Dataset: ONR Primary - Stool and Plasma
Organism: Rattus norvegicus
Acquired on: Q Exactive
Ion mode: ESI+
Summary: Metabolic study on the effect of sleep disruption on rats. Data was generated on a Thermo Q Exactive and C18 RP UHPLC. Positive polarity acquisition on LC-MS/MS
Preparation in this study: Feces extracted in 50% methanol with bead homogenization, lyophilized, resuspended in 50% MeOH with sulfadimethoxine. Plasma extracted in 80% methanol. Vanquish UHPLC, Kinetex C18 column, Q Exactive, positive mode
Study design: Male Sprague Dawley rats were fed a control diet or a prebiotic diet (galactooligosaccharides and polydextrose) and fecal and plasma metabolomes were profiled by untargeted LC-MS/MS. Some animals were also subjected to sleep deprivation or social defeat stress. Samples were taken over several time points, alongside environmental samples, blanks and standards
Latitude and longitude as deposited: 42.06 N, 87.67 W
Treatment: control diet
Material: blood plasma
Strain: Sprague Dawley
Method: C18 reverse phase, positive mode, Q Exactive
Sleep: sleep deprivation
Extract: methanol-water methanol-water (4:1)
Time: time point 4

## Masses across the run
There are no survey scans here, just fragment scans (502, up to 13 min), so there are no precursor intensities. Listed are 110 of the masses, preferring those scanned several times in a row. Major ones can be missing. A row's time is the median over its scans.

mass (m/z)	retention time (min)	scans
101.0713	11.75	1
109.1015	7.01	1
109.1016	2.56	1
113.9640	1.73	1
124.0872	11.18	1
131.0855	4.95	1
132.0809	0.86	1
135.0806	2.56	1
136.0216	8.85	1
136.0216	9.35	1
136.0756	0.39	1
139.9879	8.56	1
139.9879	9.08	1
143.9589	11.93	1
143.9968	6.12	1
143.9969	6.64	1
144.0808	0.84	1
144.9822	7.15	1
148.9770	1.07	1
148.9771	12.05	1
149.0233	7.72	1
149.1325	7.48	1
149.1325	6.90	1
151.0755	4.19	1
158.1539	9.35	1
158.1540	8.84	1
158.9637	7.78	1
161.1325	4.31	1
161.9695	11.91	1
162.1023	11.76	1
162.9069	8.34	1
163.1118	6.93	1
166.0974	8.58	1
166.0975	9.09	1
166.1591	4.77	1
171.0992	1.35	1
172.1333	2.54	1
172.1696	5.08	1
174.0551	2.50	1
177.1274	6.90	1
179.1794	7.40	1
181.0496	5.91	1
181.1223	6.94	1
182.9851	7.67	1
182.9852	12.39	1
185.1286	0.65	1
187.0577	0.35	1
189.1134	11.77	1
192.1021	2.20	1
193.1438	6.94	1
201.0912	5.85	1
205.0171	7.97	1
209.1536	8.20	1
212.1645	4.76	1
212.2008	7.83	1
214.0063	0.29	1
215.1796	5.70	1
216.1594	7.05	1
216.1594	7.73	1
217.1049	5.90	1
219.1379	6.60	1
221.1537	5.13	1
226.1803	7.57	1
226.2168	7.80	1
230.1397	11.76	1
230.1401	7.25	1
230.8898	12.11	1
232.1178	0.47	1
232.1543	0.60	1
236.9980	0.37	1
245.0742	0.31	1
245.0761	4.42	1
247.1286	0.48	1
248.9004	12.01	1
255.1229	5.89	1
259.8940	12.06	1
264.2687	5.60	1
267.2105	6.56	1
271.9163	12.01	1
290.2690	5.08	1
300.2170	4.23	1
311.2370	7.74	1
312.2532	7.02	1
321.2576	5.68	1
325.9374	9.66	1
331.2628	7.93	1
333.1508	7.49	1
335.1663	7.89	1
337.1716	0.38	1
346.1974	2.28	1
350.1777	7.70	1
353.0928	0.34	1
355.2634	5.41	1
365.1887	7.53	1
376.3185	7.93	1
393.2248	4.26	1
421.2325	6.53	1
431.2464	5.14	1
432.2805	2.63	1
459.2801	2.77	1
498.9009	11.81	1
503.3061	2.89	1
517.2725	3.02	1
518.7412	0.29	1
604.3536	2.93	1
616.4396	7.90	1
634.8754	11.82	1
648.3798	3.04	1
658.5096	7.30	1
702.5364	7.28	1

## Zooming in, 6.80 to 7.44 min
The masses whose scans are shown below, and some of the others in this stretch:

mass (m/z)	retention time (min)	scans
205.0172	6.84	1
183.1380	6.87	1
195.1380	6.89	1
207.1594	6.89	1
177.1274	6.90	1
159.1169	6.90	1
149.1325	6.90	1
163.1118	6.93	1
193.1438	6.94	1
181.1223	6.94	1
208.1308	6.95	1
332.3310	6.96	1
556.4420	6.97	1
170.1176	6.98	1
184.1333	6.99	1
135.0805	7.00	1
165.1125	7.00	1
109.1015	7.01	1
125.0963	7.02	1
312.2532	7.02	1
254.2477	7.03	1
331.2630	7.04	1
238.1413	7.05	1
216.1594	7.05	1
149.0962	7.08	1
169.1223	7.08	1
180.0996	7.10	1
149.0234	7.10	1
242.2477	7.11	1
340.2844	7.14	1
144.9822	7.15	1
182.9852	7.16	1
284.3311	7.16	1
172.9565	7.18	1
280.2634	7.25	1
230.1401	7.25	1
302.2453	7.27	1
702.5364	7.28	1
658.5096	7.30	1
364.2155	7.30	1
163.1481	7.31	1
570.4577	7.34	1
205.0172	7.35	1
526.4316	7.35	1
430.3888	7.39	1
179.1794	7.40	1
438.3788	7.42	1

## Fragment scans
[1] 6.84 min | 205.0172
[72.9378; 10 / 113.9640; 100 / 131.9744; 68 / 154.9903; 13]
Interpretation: Likely inorganic or metal-containing ion. Estimated probability 0.80.

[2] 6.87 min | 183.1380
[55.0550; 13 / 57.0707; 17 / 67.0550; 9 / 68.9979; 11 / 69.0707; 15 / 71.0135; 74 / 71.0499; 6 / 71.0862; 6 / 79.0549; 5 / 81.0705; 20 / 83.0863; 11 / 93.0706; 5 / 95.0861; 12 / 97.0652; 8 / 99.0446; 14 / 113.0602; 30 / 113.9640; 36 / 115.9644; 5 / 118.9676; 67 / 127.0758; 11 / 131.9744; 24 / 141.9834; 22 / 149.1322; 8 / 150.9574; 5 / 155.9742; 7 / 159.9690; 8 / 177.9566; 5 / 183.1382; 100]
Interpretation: Ion C11H19O2+, likely [M+H]+ of C11H18O2; structure open. Estimated probability 0.87.
Annotated peaks: 183.1382 C11H19O2+ precursor | 127.0758 C7H11O2+ | 113.0602 C6H9O2+ | 99.0446 C5H7O2+ | 97.0652 C6H9O+ | 95.0861 C7H11+ | 93.0706 C7H9+ | 83.0863 C6H11+ | 81.0705 C6H9+ | 79.0549 C6H7+ | 71.0862 C5H11+ | 71.0499 C4H7O+ | 71.0135 C3H3O2+ | 69.0707 C5H9+ | 68.9979 C3HO2+ | 67.0550 C5H7+ | 57.0707 C4H9+ | 55.0550 C4H7+
Chance of each structure for C11H18O2 [M+H]+: 2-hexyl-2,3-dihydropyran-4-one, CCCCCCC1CC(=O)C=CO1: 18% | 4-hexyl-3-hydroxycyclopent-2-en-1-one, CCCCCCC1CC(=O)C=C1O: 4% | 3-methyl-2-pentyl-2,3-dihydropyran-4-one, CCCCCC1OC=CC(=O)C1C: 4% | 2-methyl-2-pentyl-3H-pyran-4-one, CCCCCC1(C)CC(=O)C=CO1: 4% | something else: 70%

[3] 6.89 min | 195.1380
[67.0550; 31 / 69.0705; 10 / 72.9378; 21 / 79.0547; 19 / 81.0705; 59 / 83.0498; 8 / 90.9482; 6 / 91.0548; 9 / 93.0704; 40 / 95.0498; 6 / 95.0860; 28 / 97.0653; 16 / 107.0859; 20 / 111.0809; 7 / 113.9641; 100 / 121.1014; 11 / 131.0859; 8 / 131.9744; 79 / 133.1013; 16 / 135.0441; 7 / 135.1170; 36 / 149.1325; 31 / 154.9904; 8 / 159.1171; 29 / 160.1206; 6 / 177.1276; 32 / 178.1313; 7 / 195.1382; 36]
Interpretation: Ion C12H19O2+, likely [M+H]+ of C12H18O2; structure open. Estimated probability 0.94. Likely class: Lactones.
Annotated peaks: 195.1382 C12H19O2+ precursor | 177.1276 C12H17O+ | 159.1171 C12H15+ | 149.1325 C11H17+ | 135.1170 C10H15+ | 133.1013 C10H13+ | 131.0859 C10H11+ | 121.1014 C9H13+ | 111.0809 C7H11O+ | 107.0859 C8H11+ | 97.0653 C6H9O+ | 95.0860 C7H11+ | 95.0498 C6H7O+ | 93.0704 C7H9+ | 91.0548 C7H7+ | 83.0498 C5H7O+ | 81.0705 C6H9+ | 79.0547 C6H7+ | 69.0705 C5H9+ | 67.0550 C5H7+

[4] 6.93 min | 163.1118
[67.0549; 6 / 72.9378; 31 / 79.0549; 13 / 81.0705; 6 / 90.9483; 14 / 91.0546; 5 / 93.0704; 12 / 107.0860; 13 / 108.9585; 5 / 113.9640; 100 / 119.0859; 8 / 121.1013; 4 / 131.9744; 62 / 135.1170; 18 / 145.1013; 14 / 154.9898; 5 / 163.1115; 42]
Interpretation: Tentative composition C11H15O+. Some main peaks are unassigned, so the spectrum may be mixed.

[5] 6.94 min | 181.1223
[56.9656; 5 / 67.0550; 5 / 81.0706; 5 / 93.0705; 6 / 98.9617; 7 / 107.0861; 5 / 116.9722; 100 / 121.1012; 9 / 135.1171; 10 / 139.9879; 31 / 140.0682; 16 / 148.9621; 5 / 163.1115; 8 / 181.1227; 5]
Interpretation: Ion formula C11H17O2+; adduct and structure open. Some main peaks are unassigned, so the spectrum may be mixed.

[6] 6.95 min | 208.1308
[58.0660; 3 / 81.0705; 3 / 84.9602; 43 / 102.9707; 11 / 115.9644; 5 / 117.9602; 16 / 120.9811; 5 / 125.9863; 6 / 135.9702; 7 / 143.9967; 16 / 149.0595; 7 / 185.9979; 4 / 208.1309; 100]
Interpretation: Ion formula C10H19NNaO2+; adduct and structure open. This ion alone may not settle the call.

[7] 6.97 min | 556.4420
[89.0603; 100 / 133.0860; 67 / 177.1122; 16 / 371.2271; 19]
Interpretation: [M+NH4]+ of C28H58O9; probably Octaethylene glycol monododecyl ether, CCCCCCCCCCCCOCCOCCOCCOCCOCCOCCOCCOCCO or a near isomer. Estimated probability 0.75. Likely class: Organooxygen compounds.
Annotated peaks: 177.1122 C8H17O4+ | 133.0860 C6H13O3+ | 89.0603 C4H9O2+

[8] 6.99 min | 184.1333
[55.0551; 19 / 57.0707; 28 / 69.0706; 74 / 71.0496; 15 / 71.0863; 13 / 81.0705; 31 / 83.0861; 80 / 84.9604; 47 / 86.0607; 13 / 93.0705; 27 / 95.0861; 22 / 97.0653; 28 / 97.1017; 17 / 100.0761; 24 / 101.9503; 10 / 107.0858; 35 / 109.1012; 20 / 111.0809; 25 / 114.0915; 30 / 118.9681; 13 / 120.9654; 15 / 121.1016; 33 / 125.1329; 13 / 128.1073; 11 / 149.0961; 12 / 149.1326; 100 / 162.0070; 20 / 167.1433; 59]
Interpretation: Ion formula C10H18NO2+; adduct and structure open. Estimated probability 0.97.
Annotated peaks: 149.0961 C10H13O+ | 128.1073 C7H14NO+ | 125.1329 C9H17+ | 121.1016 C9H13+ | 114.0915 C6H12NO+ | 111.0809 C7H11O+ | 109.1012 C8H13+ | 107.0858 C8H11+ | 100.0761 C5H10NO+ | 97.1017 C7H13+ | 97.0653 C6H9O+ | 95.0861 C7H11+ | 93.0705 C7H9+ | 86.0607 C4H8NO+ | 83.0861 C6H11+ | 81.0705 C6H9+ | 71.0863 C5H11+ | 71.0496 C4H7O+ | 69.0706 C5H9+ | 57.0707 C4H9+ | 55.0551 C4H7+

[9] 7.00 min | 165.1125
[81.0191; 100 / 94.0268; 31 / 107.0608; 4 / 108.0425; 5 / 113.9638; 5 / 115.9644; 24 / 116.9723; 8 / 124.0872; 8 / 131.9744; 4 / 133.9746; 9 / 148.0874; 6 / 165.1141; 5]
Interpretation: Ion C8H13N4+, likely [M+H]+ of C8H12N4; structure open. Estimated probability 0.79.
Annotated peaks: 165.1141 C8H13N4+ precursor | 148.0874 C8H10N3+ | 124.0872 C6H10N3+ | 107.0608 C6H7N2+

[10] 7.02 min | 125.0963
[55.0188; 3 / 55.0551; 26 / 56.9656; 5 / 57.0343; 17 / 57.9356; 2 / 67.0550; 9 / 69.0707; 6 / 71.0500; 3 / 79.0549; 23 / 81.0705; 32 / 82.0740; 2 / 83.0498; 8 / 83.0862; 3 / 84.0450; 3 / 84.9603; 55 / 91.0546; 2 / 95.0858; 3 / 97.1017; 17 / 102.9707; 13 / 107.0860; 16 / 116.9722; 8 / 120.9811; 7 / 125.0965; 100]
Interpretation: Ion C8H13O+, likely [M+H]+ of C8H12O; structure open. Estimated probability 0.77.
Annotated peaks: 125.0965 C8H13O+ precursor | 107.0860 C8H11+ | 97.1017 C7H13+ | 95.0858 C7H11+ | 91.0546 C7H7+ | 83.0862 C6H11+ | 83.0498 C5H7O+ | 81.0705 C6H9+ | 79.0549 C6H7+ | 71.0500 C4H7O+ | 69.0707 C5H9+ | 67.0550 C5H7+ | 57.0343 C3H5O+ | 55.0551 C4H7+ | 55.0188 C3H3O+

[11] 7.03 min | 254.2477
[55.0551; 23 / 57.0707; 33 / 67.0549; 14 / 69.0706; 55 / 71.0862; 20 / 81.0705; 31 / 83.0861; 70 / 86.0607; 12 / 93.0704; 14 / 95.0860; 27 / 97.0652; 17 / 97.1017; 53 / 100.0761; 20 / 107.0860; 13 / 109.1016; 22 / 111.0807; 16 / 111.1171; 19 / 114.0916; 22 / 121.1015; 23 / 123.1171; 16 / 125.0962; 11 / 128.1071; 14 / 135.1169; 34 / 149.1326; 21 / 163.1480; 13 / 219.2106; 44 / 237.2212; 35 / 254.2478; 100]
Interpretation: Ion C16H32NO+, likely [M+H]+ of C16H31NO; structure open. Estimated probability 0.75. Likely class: Fatty Acyls.
Annotated peaks: 254.2478 C16H32NO+ precursor | 237.2212 C16H29O+ | 219.2106 C16H27+ | 135.1169 C10H15+ | 128.1071 C7H14NO+ | 125.0962 C8H13O+ | 123.1171 C9H15+ | 121.1015 C9H13+ | 114.0916 C6H12NO+ | 111.1171 C8H15+ | 111.0807 C7H11O+ | 109.1016 C8H13+ | 107.0860 C8H11+ | 100.0761 C5H10NO+ | 97.1017 C7H13+ | 97.0652 C6H9O+ | 95.0860 C7H11+ | 93.0704 C7H9+ | 86.0607 C4H8NO+ | 83.0861 C6H11+ | 81.0705 C6H9+ | 71.0862 C5H11+ | 69.0706 C5H9+ | 67.0549 C5H7+ | 57.0707 C4H9+ | 55.0551 C4H7+

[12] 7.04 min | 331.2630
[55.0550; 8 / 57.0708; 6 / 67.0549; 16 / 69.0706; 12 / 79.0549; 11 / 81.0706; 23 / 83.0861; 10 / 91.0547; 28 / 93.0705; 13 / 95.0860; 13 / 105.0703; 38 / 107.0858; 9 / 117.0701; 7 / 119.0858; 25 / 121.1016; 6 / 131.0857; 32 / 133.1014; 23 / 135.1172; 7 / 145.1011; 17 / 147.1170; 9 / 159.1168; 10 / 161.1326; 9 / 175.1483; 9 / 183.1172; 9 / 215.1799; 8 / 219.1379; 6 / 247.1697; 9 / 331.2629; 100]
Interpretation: Ion C22H35O2+, likely [M+H]+ of C22H34O2; structure open. Estimated probability 0.79. Likely class: Fatty Acyls.
Annotated peaks: 331.2629 C22H35O2+ precursor | 247.1697 C16H23O2+ | 219.1379 C14H19O2+ | 215.1799 C16H23+ | 175.1483 C13H19+ | 161.1326 C12H17+ | 159.1168 C12H15+ | 147.1170 C11H15+ | 145.1011 C11H13+ | 135.1172 C10H15+ | 133.1014 C10H13+ | 131.0857 C10H11+ | 121.1016 C9H13+ | 119.0858 C9H11+ | 117.0701 C9H9+ | 107.0858 C8H11+ | 105.0703 C8H9+ | 95.0860 C7H11+ | 93.0705 C7H9+ | 91.0547 C7H7+ | 83.0861 C6H11+ | 81.0706 C6H9+ | 79.0549 C6H7+ | 69.0706 C5H9+ | 67.0549 C5H7+ | 57.0708 C4H9+ | 55.0550 C4H7+

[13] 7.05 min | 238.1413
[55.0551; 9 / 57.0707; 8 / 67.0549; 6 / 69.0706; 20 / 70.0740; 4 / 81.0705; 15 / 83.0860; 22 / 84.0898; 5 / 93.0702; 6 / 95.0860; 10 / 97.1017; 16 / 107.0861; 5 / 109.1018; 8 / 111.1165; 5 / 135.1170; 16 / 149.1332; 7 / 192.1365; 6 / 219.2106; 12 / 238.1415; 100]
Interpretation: Ion formula C11H21NNaO3+; adduct and structure open. This ion alone may not settle the call. Estimated probability 0.97.
Annotated peaks: 238.1415 C11H21NNaO3+ precursor | 192.1365 C10H19NNaO+ | 149.1332 C11H17+ | 135.1170 C10H15+ | 111.1165 C8H15+ | 109.1018 C8H13+ | 107.0861 C8H11+ | 97.1017 C7H13+ | 95.0860 C7H11+ | 93.0702 C7H9+ | 83.0860 C6H11+ | 81.0705 C6H9+ | 69.0706 C5H9+ | 67.0549 C5H7+ | 57.0707 C4H9+ | 55.0551 C4H7+

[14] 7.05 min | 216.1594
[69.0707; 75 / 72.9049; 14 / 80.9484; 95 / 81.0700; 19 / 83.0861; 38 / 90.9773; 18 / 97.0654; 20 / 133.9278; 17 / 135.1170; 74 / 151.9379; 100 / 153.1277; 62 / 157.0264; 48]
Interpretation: Ion formula C11H22NO3+; adduct and structure open. Some main peaks are unassigned, so the spectrum may be mixed.

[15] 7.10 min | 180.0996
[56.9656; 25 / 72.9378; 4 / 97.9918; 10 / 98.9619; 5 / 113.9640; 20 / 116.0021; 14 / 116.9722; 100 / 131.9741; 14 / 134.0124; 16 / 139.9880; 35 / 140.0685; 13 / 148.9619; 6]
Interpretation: Tentative composition C8H15NNaO2+. This ion alone may not settle the call. Some main peaks are unassigned, so the spectrum may be mixed.

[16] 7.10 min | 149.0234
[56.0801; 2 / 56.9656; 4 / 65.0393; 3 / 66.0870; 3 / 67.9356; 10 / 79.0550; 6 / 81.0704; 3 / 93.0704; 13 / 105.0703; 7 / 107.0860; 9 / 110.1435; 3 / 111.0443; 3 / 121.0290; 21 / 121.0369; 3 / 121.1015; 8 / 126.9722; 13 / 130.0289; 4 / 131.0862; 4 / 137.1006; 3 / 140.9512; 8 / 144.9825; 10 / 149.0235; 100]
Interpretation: Tentative composition C8H5O3+.

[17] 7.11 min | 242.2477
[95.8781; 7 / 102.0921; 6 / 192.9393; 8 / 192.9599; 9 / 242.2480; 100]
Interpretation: Ion formula C15H32NO+; adduct and structure open. A better scan would help confirm this.

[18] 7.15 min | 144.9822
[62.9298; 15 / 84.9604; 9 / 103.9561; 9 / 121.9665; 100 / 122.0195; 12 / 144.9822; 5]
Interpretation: Likely inorganic or metal-containing ion. Estimated probability 0.80.

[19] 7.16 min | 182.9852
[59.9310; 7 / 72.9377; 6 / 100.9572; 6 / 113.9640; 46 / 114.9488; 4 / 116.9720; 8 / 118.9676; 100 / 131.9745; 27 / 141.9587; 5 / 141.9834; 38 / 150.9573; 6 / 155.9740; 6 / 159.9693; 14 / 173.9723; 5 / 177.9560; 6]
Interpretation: Likely inorganic or metal-containing ion. Estimated probability 0.80.

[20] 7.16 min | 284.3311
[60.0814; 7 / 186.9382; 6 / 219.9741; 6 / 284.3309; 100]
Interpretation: Ion formula C19H42N+; adduct and structure open.

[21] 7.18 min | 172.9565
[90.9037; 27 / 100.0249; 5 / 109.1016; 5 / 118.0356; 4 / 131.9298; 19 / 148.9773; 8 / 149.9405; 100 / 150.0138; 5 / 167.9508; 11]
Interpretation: Likely inorganic or metal-containing ion. Estimated probability 0.80.

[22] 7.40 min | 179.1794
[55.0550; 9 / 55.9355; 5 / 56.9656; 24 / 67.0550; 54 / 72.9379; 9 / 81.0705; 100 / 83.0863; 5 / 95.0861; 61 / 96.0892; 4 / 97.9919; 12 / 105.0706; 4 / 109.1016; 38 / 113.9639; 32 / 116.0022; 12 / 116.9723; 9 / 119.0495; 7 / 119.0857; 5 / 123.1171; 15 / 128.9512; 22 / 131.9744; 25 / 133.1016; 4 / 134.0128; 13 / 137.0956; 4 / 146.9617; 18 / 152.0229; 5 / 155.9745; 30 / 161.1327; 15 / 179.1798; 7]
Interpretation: Ion formula C13H23+; adduct and structure open. Estimated probability 1.00.
Annotated peaks: 179.1798 C13H23+ precursor | 123.1171 C9H15+ | 109.1016 C8H13+ | 95.0861 C7H11+ | 83.0863 C6H11+ | 81.0705 C6H9+ | 67.0550 C5H7+ | 55.0550 C4H7+

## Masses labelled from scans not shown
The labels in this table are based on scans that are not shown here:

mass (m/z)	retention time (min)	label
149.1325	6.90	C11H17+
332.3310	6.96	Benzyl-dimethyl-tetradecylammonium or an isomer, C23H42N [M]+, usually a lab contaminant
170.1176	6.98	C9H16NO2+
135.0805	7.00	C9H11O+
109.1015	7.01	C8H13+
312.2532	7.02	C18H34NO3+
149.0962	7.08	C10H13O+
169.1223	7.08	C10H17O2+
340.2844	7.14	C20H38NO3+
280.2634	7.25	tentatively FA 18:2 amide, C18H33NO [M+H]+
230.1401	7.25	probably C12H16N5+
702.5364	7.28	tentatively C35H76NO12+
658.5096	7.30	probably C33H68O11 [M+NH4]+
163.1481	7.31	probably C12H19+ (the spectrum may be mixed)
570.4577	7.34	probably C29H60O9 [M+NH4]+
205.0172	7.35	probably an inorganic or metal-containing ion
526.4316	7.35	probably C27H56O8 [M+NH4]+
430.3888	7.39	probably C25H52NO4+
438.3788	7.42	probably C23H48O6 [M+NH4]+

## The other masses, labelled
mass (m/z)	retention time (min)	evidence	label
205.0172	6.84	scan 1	probably an inorganic or metal-containing ion
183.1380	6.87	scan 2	probably C11H18O2 [M+H]+
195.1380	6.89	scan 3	probably C12H18O2 [M+H]+
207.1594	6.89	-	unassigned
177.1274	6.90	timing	probably [M+H-H2O]+ of the molecule that gives 195.1380 (C12H18O2)
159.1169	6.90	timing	probably [M+H-2H2O]+ of the molecule that gives 195.1380 (C12H18O2)
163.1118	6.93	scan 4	tentatively C11H15O+ (the spectrum may be mixed)
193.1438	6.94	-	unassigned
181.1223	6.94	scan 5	probably C11H17O2+ (the spectrum may be mixed)
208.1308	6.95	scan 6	probably C10H19NNaO2+
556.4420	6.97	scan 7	likely Octaethylene glycol monododecyl ether or an isomer, C28H58O9 [M+NH4]+, usually a lab contaminant
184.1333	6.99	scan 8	C10H18NO2+
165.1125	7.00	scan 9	probably C8H12N4 [M+H]+
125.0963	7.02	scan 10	probably C8H12O [M+H]+
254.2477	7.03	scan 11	probably C16H31NO [M+H]+
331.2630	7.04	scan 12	probably C22H34O2 [M+H]+
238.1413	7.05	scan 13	probably C11H21NNaO3+
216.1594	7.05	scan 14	probably C11H22NO3+ (the spectrum may be mixed)
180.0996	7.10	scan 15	tentatively C8H15NNaO2+ (the spectrum may be mixed)
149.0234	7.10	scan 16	tentatively C8H5O3+
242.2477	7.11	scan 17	probably C15H32NO+
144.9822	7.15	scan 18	probably an inorganic or metal-containing ion
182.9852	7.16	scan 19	probably an inorganic or metal-containing ion
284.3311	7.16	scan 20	probably C19H42N+
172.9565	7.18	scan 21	probably an inorganic or metal-containing ion
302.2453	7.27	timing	probably [M+Na]+ of the molecule that gives 280.2634 (tentatively FA 18:2 amide)
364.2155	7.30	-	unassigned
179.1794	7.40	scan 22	C13H23+

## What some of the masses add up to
- At 6.89 min, 3 masses probably come from one molecule, C12H18O2: 195.1380 [M+H]+, 177.1274 [M+H-H2O]+ and 159.1169 [M+H-2H2O]+.
- At 7.25 min, 2 masses probably come from one molecule, tentatively FA 18:2 amide (C18H33NO): 280.2634 [M+H]+ and 302.2453 [M+Na]+.